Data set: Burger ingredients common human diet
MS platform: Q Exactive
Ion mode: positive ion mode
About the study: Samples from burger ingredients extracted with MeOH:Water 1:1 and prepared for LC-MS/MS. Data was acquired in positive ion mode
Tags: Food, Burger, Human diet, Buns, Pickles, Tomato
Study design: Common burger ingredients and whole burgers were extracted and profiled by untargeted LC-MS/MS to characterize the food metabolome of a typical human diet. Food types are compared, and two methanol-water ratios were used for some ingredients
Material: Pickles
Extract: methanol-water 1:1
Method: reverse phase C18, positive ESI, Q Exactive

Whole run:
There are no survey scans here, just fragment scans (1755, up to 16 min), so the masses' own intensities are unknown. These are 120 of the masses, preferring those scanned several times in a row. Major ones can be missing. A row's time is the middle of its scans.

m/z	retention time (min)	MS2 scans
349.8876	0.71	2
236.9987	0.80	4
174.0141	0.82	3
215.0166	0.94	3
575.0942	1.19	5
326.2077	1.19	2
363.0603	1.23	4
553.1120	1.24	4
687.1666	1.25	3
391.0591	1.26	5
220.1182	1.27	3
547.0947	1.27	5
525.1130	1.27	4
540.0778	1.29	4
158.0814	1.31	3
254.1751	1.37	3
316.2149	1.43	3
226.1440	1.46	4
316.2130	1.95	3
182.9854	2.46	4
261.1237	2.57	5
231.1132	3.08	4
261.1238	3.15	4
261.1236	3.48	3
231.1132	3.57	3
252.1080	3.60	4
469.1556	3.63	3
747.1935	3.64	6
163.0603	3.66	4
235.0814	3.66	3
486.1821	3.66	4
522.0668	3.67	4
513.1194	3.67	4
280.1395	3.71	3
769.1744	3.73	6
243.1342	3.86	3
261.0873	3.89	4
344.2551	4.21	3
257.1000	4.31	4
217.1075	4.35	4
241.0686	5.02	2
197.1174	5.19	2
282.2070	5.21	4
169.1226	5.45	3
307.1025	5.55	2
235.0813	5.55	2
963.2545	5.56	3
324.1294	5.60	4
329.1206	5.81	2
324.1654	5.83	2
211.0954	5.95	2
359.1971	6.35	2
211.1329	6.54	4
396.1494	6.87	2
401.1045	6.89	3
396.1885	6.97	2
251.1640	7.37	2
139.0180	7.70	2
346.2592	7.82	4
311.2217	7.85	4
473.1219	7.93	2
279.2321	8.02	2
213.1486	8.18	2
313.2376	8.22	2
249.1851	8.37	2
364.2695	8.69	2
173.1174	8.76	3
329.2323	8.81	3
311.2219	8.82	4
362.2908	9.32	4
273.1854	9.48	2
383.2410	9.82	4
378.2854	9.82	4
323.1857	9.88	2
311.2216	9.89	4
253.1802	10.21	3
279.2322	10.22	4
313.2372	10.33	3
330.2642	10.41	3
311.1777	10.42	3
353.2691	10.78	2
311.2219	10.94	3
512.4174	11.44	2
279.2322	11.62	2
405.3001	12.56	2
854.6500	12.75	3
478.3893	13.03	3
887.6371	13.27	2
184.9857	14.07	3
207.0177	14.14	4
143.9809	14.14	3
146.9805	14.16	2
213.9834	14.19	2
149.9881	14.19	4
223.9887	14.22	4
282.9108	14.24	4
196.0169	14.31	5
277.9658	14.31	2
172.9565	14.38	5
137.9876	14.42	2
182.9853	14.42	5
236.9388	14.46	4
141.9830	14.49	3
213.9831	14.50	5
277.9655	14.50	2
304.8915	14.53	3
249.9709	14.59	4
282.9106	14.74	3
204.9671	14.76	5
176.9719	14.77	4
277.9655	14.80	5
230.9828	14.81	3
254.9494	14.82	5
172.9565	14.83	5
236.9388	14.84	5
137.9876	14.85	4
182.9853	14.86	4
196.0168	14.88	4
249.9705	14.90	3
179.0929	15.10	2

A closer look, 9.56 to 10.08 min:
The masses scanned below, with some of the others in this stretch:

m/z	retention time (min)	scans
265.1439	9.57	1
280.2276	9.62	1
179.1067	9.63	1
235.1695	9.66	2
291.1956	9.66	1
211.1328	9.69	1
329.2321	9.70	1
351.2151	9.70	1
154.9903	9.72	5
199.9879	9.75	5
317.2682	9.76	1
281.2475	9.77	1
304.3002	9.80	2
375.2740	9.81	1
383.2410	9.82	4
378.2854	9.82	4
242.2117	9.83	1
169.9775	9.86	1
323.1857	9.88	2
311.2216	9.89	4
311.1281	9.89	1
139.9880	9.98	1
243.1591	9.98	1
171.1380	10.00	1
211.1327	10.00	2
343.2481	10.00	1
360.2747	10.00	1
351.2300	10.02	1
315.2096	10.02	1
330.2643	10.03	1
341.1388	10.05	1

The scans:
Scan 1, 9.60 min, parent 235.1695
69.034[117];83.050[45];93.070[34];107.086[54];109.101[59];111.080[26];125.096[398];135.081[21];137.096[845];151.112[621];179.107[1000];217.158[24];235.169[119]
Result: Ion formula C15H23O2+; adduct and structure open.
Fragment ions: 235.169 = precursor; 179.107 = C11H15O2+ (C4H8 lost); 151.112 = C10H15O+ (C5H8O lost); 137.096 = C9H13O+ (C6H10O lost); 125.096 = C8H13O+ (C7H10O lost); 109.101 = C8H13+ (C7H10O2 lost); 107.086 = C8H11+ (C7H12O2 lost); 83.050 = C5H7O+ (C10H16O lost); 69.034 = C4H5O+ (C11H18O lost)

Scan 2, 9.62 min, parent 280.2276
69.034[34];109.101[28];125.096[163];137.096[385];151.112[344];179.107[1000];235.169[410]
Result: Best ion formula, uncertain: C17H30NO2+.
Fragment ions: 235.169 = C15H23O2+ (C2H7N lost); 179.107 = C11H15O2+ (C6H15N lost); 151.112 = C10H15O+ (C7H15NO lost); 137.096 = C9H13O+ (C8H17NO lost); 125.096 = C8H13O+ (C9H17NO lost)

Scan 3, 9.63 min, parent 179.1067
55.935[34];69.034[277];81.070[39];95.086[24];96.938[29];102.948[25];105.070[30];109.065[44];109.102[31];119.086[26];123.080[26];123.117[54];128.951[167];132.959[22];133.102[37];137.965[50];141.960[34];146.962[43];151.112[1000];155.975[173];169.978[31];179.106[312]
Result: Ion formula C11H15O2+; adduct and structure open.
Fragment ions: 179.106 = precursor; 151.112 = C10H15O+ (CO lost); 123.117 = C9H15+ (C2O2 lost); 109.065 = C7H9O+ (C4H6O lost); 69.034 = C4H5O+ (C7H10O lost)

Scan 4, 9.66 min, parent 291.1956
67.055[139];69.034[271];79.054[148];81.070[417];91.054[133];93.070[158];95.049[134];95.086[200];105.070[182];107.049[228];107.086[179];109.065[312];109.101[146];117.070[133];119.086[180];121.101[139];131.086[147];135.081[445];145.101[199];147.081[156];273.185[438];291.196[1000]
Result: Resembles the [M+H-H2O]+ spectrum of FA 18:3;O2 (m/z 293.2111); the precursor differs by -H2. (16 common, 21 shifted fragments) That gives C18H27O3+. The link is tentative.
Fragment ions: 291.196 = precursor; 273.185 = C18H25O2+ (H2O lost); 147.081 = C10H11O+ (C8H16O2 lost); 145.101 = C11H13+ (C7H14O3 lost); 135.081 = C9H11O+ (C9H16O2 lost); 131.086 = C10H11+ (C8H16O3 lost); 121.101 = C9H13+ (C9H14O3 lost); 119.086 = C9H11+ (C9H16O3 lost); 117.070 = C9H9+ (C9H18O3 lost); 109.101 = C8H13+ (C10H14O3 lost); 109.065 = C7H9O+ (C11H18O2 lost); 107.086 = C8H11+ (C10H16O3 lost); 107.049 = C7H7O+ (C11H20O2 lost); 105.070 = C8H9+ (C10H18O3 lost); 95.086 = C7H11+ (C11H16O3 lost); 95.049 = C6H7O+ (C12H20O2 lost); 93.070 = C7H9+ (C11H18O3 lost); 91.054 = C7H7+; 81.070 = C6H9+; 79.054 = C6H7+; 69.034 = C4H5O+; 67.055 = C5H7+

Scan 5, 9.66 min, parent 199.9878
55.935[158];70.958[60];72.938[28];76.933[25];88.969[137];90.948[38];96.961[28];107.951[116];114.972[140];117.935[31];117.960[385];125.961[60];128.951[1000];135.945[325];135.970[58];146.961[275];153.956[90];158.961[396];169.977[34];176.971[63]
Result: Reads as inorganic or metal-containing ion.

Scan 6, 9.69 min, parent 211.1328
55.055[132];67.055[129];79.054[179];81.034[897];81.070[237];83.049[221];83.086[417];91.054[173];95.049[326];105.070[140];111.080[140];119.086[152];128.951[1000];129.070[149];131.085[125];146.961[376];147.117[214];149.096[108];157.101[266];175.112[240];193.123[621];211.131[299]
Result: C12H19O3+; most likely C12H18O3 as [M+H]+. No structure assigned.
Candidates for C12H18O3 [M+H]+, with the chance of each: 2-furan-octanoic acid, O=C(O)CCCCCCCc1ccco1, p=0.38; none of these, p=0.62
Fragment ions: 211.131 = precursor; 193.123 = C12H17O2+ (H2O lost); 175.112 = C12H15O+ (2 H2O lost); 157.101 = C12H13+ (3 H2O lost); 149.096 = C10H13O+ (C2H6O2 lost); 147.117 = C11H15+ (CH2O2 + H2O lost); 131.085 = C10H11+; 129.070 = C10H9+; 119.086 = C9H11+ (C3H8O3 lost); 111.080 = C7H11O+ (C5H8O2 lost); 105.070 = C8H9+ (C4H10O3 lost); 95.049 = C6H7O+ (C6H12O2 lost); 91.054 = C7H7+ (C5H12O3 lost); 83.086 = C6H11+ (C6H8O3 lost); 83.049 = C5H7O+ (C7H12O2 lost); 81.070 = C6H9+ (C6H10O3 lost); 81.034 = C5H5O+ (C7H14O2 lost); 79.054 = C6H7+ (C6H12O3 lost); 67.055 = C5H7+ (C7H12O3 lost); 55.055 = C4H7+ (C8H12O3 lost)

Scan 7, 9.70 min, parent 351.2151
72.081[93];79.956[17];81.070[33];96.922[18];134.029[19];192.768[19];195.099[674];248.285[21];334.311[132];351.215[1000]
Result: C18H32NaO5+; most likely C18H32O5 as [M+Na]+. No structure assigned. This ion alone may not settle the call.
Fragment ions: 351.215 = precursor; 195.099 = C9H16NaO3+ (C9H16O2 lost); 81.070 = C6H9+

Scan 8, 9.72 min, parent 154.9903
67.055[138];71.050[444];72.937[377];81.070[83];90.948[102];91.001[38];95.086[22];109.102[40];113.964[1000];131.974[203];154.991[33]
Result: Reads as inorganic or metal-containing ion.

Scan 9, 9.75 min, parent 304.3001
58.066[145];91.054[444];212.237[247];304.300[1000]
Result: Benzododecinium, CCCCCCCCCCCC[N+](C)(C)Cc1ccccc1 or a close isomer (C21H38N, [M]+).
Fragment ions: 304.300 = precursor; 212.237 = C14H30N+ (C7H8 lost); 91.054 = C7H7+; 58.066 = C3H8N+

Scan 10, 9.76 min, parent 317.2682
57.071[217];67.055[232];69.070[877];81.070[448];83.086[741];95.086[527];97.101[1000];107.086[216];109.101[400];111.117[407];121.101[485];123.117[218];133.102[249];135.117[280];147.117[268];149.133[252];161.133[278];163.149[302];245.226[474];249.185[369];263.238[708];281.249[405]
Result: C18H37O4+; most likely C18H36O4 as [M+H]+. No structure assigned.
Fragment ions: 263.238 = C18H31O+ (3 H2O lost); 245.226 = C18H29+; 163.149 = C12H19+; 161.133 = C12H17+; 149.133 = C11H17+; 147.117 = C11H15+; 135.117 = C10H15+; 133.102 = C10H13+; 123.117 = C9H15+; 121.101 = C9H13+; 111.117 = C8H15+; 109.101 = C8H13+; 107.086 = C8H11+; 97.101 = C7H13+; 95.086 = C7H11+; 83.086 = C6H11+; 81.070 = C6H9+; 69.070 = C5H9+; 67.055 = C5H7+; 57.071 = C4H9+

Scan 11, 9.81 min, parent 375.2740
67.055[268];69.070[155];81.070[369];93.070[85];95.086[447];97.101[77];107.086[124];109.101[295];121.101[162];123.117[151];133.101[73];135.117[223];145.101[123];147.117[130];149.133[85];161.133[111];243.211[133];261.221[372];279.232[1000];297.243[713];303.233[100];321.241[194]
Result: C20H39O6+; most likely C20H38O6 as [M+H]+. No structure assigned. Class: Fatty Acyls.
Fragment ions: 303.233 = C20H31O2+; 297.243 = C18H33O3+ (C2H6O3 lost); 279.232 = C18H31O2+; 261.221 = C18H29O+; 243.211 = C18H27+; 161.133 = C12H17+; 149.133 = C11H17+; 147.117 = C11H15+; 145.101 = C11H13+; 135.117 = C10H15+; 133.101 = C10H13+; 123.117 = C9H15+; 121.101 = C9H13+; 109.101 = C8H13+; 107.086 = C8H11+; 97.101 = C7H13+; 95.086 = C7H11+; 93.070 = C7H9+; 81.070 = C6H9+; 69.070 = C5H9+; 67.055 = C5H7+

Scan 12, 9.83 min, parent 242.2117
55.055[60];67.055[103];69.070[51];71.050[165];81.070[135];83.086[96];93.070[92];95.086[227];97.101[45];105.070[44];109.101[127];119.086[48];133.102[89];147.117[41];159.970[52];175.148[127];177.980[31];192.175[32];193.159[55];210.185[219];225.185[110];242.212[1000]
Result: Ion formula C14H28NO2+; adduct and structure open.
Fragment ions: 242.212 = precursor; 225.185 = C14H25O2+ (NH3 lost); 210.185 = C13H24NO+ (CH4O lost); 193.159 = C13H21O+; 192.175 = C13H22N+; 175.148 = C13H19+; 147.117 = C11H15+; 133.102 = C10H13+; 119.086 = C9H11+; 109.101 = C8H13+ (C6H15NO2 lost); 105.070 = C8H9+; 97.101 = C7H13+ (C7H15NO2 lost); 95.086 = C7H11+ (C7H17NO2 lost); 93.070 = C7H9+; 83.086 = C6H11+ (C8H17NO2 lost); 81.070 = C6H9+ (C8H19NO2 lost); 71.050 = C4H7O+ (C10H21NO lost); 69.070 = C5H9+ (C9H19NO2 lost); 67.055 = C5H7+ (C9H21NO2 lost); 55.055 = C4H7+ (C10H21NO2 lost)

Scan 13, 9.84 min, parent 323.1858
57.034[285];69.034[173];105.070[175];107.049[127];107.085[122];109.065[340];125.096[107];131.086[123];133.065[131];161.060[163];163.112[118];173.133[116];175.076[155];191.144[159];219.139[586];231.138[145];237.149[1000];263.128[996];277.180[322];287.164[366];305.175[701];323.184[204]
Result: Ion formula C18H27O5+; adduct and structure open.
Fragment ions: 323.184 = precursor; 305.175 = C18H25O4+ (H2O lost); 287.164 = C18H23O3+ (2 H2O lost); 277.180 = C17H25O3+ (CH2O2 lost); 263.128 = C15H19O4+ (C3H8O lost); 237.149 = C14H21O3+ (C4H6O2 lost); 231.138 = C15H19O2+ (C3H8O3 lost); 219.139 = C14H19O2+ (C4H8O3 lost); 191.144 = C13H19O+ (C5H8O4 lost); 175.076 = C11H11O2+ (C7H16O3 lost); 173.133 = C13H17+ (C5H10O5 lost); 163.112 = C11H15O+ (C7H12O4 lost); 161.060 = C10H9O2+ (C8H18O3 lost); 133.065 = C9H9O+ (C9H18O4 lost); 131.086 = C10H11+ (C8H16O5 lost); 125.096 = C8H13O+ (C10H14O4 lost); 109.065 = C7H9O+; 107.085 = C8H11+; 107.049 = C7H7O+; 105.070 = C8H9+; 69.034 = C4H5O+; 57.034 = C3H5O+

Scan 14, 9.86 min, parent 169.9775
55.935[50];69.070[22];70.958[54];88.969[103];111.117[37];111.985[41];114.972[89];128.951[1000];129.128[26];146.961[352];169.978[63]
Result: Reads as inorganic or metal-containing ion.

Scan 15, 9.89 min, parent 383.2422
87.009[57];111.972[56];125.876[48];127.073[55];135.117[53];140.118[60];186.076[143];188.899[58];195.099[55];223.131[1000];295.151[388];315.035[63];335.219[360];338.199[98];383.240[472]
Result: Best ion formula, uncertain: C19H36NaO6+. This ion alone may not settle the call.
Fragment ions: 383.240 = precursor; 335.219 = C18H32NaO4+ (CH4O2 lost); 295.151 = C14H24NaO5+ (C5H12O lost); 223.131 = C11H20NaO3+ (C8H16O3 lost); 195.099 = C9H16NaO3+ (C10H20O3 lost); 135.117 = C10H15+; 127.073 = C5H12NaO2+

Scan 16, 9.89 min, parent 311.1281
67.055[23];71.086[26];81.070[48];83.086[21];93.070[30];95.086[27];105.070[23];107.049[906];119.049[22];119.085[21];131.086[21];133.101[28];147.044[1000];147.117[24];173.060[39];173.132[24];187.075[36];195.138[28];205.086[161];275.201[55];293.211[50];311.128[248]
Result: C19H19O4+; most likely C19H18O4 as [M+H]+. No structure assigned.
Candidates for C19H18O4 [M+H]+, with the chance of each: 5-hydroxy-1,7-bis(4-hydroxyphenyl)hepta-4,6-dien-3-one, O=C(C=C(O)C=Cc1ccc(O)cc1)CCc1ccc(O)cc1, p=0.42; none of these, p=0.58
Fragment ions: 311.128 = precursor; 205.086 = C12H13O3+ (C7H6O lost); 147.044 = C9H7O2+ (C10H12O2 lost); 107.049 = C7H7O+; 81.070 = C6H9+

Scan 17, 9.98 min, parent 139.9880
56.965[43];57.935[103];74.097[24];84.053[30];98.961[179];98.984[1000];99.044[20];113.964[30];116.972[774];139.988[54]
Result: Reads as inorganic or metal-containing ion.

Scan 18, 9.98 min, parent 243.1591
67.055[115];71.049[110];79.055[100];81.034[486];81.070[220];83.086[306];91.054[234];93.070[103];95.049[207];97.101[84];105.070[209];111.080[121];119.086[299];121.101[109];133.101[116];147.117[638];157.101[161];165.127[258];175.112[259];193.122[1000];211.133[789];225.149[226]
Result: C13H23O4+; most likely C13H22O4 as [M+H]+. No structure assigned.
Fragment ions: 225.149 = C13H21O3+ (H2O lost); 211.133 = C12H19O3+ (CH4O lost); 193.122 = C12H17O2+; 175.112 = C12H15O+; 165.127 = C11H17O+ (C2H6O3 lost); 157.101 = C12H13+; 147.117 = C11H15+; 133.101 = C10H13+; 121.101 = C9H13+ (C4H10O4 lost); 119.086 = C9H11+; 111.080 = C7H11O+ (C6H12O3 lost); 105.070 = C8H9+; 97.101 = C7H13+ (C6H10O4 lost); 95.049 = C6H7O+ (C7H16O3 lost); 93.070 = C7H9+ (C6H14O4 lost); 91.054 = C7H7+; 83.086 = C6H11+ (C7H12O4 lost); 81.070 = C6H9+ (C7H14O4 lost); 81.034 = C5H5O+ (C8H18O3 lost); 79.055 = C6H7+ (C7H16O4 lost); 71.049 = C4H7O+ (C9H16O3 lost); 67.055 = C5H7+ (C8H16O4 lost)

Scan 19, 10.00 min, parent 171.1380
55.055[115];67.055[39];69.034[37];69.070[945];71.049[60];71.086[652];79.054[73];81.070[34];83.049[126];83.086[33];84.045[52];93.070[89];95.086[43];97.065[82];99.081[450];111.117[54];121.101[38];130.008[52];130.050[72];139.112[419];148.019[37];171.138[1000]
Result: Ion formula C10H19O2+; adduct and structure open.
Fragment ions: 171.138 = precursor; 139.112 = C9H15O+ (CH4O lost); 121.101 = C9H13+; 111.117 = C8H15+ (C2H4O2 lost); 99.081 = C6H11O+ (C4H8O lost); 97.065 = C6H9O+ (C4H10O lost); 95.086 = C7H11+ (C3H8O2 lost); 93.070 = C7H9+; 83.049 = C5H7O+ (C5H12O lost); 79.054 = C6H7+; 71.086 = C5H11+ (C5H8O2 lost); 71.049 = C4H7O+ (C6H12O lost); 69.070 = C5H9+ (C5H10O2 lost); 67.055 = C5H7+ (C5H12O2 lost); 55.055 = C4H7+ (C6H12O2 lost)

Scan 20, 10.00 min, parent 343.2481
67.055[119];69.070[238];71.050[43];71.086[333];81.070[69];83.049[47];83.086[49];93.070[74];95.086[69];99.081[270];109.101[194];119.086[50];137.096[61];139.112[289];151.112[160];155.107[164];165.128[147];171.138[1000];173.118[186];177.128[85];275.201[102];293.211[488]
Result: A weak lead: FA 18:2;O3 methyl ester, C19H34O5, [M+H]+.
Fragment ions: 293.211 = C18H29O3+; 275.201 = C18H27O2+; 177.128 = C12H17O+; 173.118 = C9H17O3+ (C10H18O2 lost); 171.138 = C10H19O2+ (C9H16O3 lost); 165.128 = C11H17O+ (C8H18O4 lost); 155.107 = C9H15O2+ (C10H20O3 lost); 151.112 = C10H15O+ (C9H20O4 lost); 139.112 = C9H15O+; 137.096 = C9H13O+; 119.086 = C9H11+; 109.101 = C8H13+; 99.081 = C6H11O+; 95.086 = C7H11+; 93.070 = C7H9+; 83.086 = C6H11+; 83.049 = C5H7O+; 81.070 = C6H9+; 71.086 = C5H11+; 71.050 = C4H7O+; 69.070 = C5H9+; 67.055 = C5H7+

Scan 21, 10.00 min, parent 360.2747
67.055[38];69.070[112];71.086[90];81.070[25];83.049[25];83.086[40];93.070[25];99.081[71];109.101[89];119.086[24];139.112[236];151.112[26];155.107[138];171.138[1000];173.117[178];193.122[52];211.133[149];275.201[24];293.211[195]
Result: Elutes with scan 20, and together they fit one molecule, C19H34O5, as [M+H]+ there and [M+NH4]+ here. That would make the ion C19H38NO5+.
Fragment ions: 293.211 = C18H29O3+; 193.122 = C12H17O2+; 173.117 = C9H17O3+ (C10H21NO2 lost); 171.138 = C10H19O2+ (C9H19NO3 lost); 155.107 = C9H15O2+; 139.112 = C9H15O+; 109.101 = C8H13+; 99.081 = C6H11O+; 71.086 = C5H11+; 69.070 = C5H9+

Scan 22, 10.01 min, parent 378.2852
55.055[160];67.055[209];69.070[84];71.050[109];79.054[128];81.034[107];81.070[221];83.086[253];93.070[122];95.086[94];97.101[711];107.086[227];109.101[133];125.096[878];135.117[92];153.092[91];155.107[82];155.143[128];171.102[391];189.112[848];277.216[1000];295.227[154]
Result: C19H40NO6+; most likely C19H36O6 as [M+NH4]+. No structure assigned.
Fragment ions: 295.227 = C18H31O3+; 277.216 = C18H29O2+; 189.112 = C9H17O4+ (C10H23NO2 lost); 171.102 = C9H15O3+; 155.143 = C10H19O+; 155.107 = C9H15O2+; 153.092 = C9H13O2+; 135.117 = C10H15+; 125.096 = C8H13O+; 109.101 = C8H13+; 107.086 = C8H11+; 97.101 = C7H13+; 95.086 = C7H11+; 93.070 = C7H9+; 83.086 = C6H11+; 81.070 = C6H9+; 81.034 = C5H5O+; 79.054 = C6H7+; 71.050 = C4H7O+; 69.070 = C5H9+; 67.055 = C5H7+; 55.055 = C4H7+

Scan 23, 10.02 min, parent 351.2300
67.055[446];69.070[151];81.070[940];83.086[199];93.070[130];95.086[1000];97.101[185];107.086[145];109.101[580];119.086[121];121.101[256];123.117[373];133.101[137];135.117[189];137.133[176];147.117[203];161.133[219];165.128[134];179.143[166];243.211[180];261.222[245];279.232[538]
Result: Small ions: 165.128 C11H17O+, 161.133 C12H17+, 147.117 C11H15+, 137.133 C10H17+, 135.117 C10H15+, 133.101 C10H13+, 123.117 C9H15+, 121.101 C9H13+, 119.086 C9H11+, 109.101 C8H13+, 107.086 C8H11+, 97.101 C7H13+, 95.086 C7H11+, 93.070 C7H9+, 83.086 C6H11+, 81.070 C6H9+, 69.070 C5H9+, 67.055 C5H7+. Ranked ion formulas (unconfirmed): C17H36O5P+, score 0.09.

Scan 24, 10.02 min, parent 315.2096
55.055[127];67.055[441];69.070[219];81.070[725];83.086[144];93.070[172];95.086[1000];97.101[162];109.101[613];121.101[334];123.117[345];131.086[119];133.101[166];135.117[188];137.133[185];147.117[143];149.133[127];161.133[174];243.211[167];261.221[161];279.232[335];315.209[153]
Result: Losses from the precursor: HCl to 279.232. Small ions: 161.133 C12H17+, 149.133 C11H17+, 147.117 C11H15+, 137.133 C10H17+, 135.117 C10H15+, 133.101 C10H13+, 131.086 C10H11+, 123.117 C9H15+, 121.101 C9H13+, 109.101 C8H13+, 97.101 C7H13+, 95.086 C7H11+, 93.070 C7H9+, 83.086 C6H11+, 81.070 C6H9+, 69.070 C5H9+, 67.055 C5H7+.

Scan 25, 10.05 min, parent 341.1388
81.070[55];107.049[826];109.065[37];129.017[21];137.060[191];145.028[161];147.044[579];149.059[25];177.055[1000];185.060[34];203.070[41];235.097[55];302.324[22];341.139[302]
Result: Ion formula C20H21O5+; adduct and structure open.
Fragment ions: 341.139 = precursor; 235.097 = C13H15O4+ (C7H6O lost); 203.070 = C12H11O3+ (C8H10O2 lost); 177.055 = C10H9O3+ (C10H12O2 lost); 147.044 = C9H7O2+ (C11H14O3 lost); 145.028 = C9H5O2+ (C11H16O3 lost); 137.060 = C8H9O2+; 107.049 = C7H7O+; 81.070 = C6H9+

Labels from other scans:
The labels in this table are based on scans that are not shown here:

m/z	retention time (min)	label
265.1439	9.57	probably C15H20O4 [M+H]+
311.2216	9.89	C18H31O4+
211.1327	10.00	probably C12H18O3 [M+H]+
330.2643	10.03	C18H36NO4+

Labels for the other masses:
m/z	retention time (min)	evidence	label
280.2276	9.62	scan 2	tentatively C17H30NO2+
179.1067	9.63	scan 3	C11H15O2+
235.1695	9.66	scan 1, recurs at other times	C15H23O2+ (perhaps background, or a peak's tail)
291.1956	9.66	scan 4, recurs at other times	C18H27O3+ (perhaps background, or a peak's tail)
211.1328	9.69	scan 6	probably C12H18O3 [M+H]+
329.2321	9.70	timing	probably [M+H]+ of the molecule that gives 351.2151 (C18H32O5)
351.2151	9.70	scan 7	probably C18H32O5 [M+Na]+
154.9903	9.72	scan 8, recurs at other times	probably an inorganic or metal-containing ion (perhaps background, or a peak's tail)
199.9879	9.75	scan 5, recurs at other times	probably an inorganic or metal-containing ion (perhaps background, or a peak's tail)
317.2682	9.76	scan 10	probably C18H36O4 [M+H]+
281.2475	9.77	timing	probably [M+H-2H2O]+ of the molecule that gives 317.2682 (C18H36O4)
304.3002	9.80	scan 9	Benzododecinium or an isomer, C21H38N [M]+, usually a lab contaminant
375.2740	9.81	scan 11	probably C20H38O6 [M+H]+
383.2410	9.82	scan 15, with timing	probably [M+Na]+ of the molecule that gives 378.2854 (C19H36O6)
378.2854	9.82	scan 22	probably C19H36O6 [M+NH4]+
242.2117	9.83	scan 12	C14H28NO2+
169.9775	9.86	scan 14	probably an inorganic or metal-containing ion
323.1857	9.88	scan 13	C18H27O5+
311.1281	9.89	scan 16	probably C19H18O4 [M+H]+
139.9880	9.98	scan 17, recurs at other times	probably an inorganic or metal-containing ion (perhaps background, or a peak's tail)
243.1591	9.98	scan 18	probably C13H22O4 [M+H]+
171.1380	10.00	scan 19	C10H19O2+
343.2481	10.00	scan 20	tentatively FA 18:2;O3 methyl ester, C19H34O5 [M+H]+
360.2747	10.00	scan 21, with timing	probably [M+NH4]+ of the molecule that gives 343.2481 (tentatively FA 18:2;O3 methyl ester)
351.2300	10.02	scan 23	no label
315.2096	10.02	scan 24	no label
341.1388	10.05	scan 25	C20H21O5+

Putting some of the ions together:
- At 9.70 min, 2 masses probably come from one molecule, C18H32O5: 351.2151 [M+Na]+ and 329.2321 [M+H]+.
- At 9.76 min, 2 masses probably come from one molecule, C18H36O4: 317.2682 [M+H]+ and 281.2475 [M+H-2H2O]+.
- At 9.82 min, 2 masses probably come from one molecule, C19H36O6: 378.2854 [M+NH4]+ and 383.2410 [M+Na]+.
- At 10.00 min, 2 masses probably come from one molecule, tentatively FA 18:2;O3 methyl ester (C19H34O5): 343.2481 [M+H]+ and 360.2747 [M+NH4]+.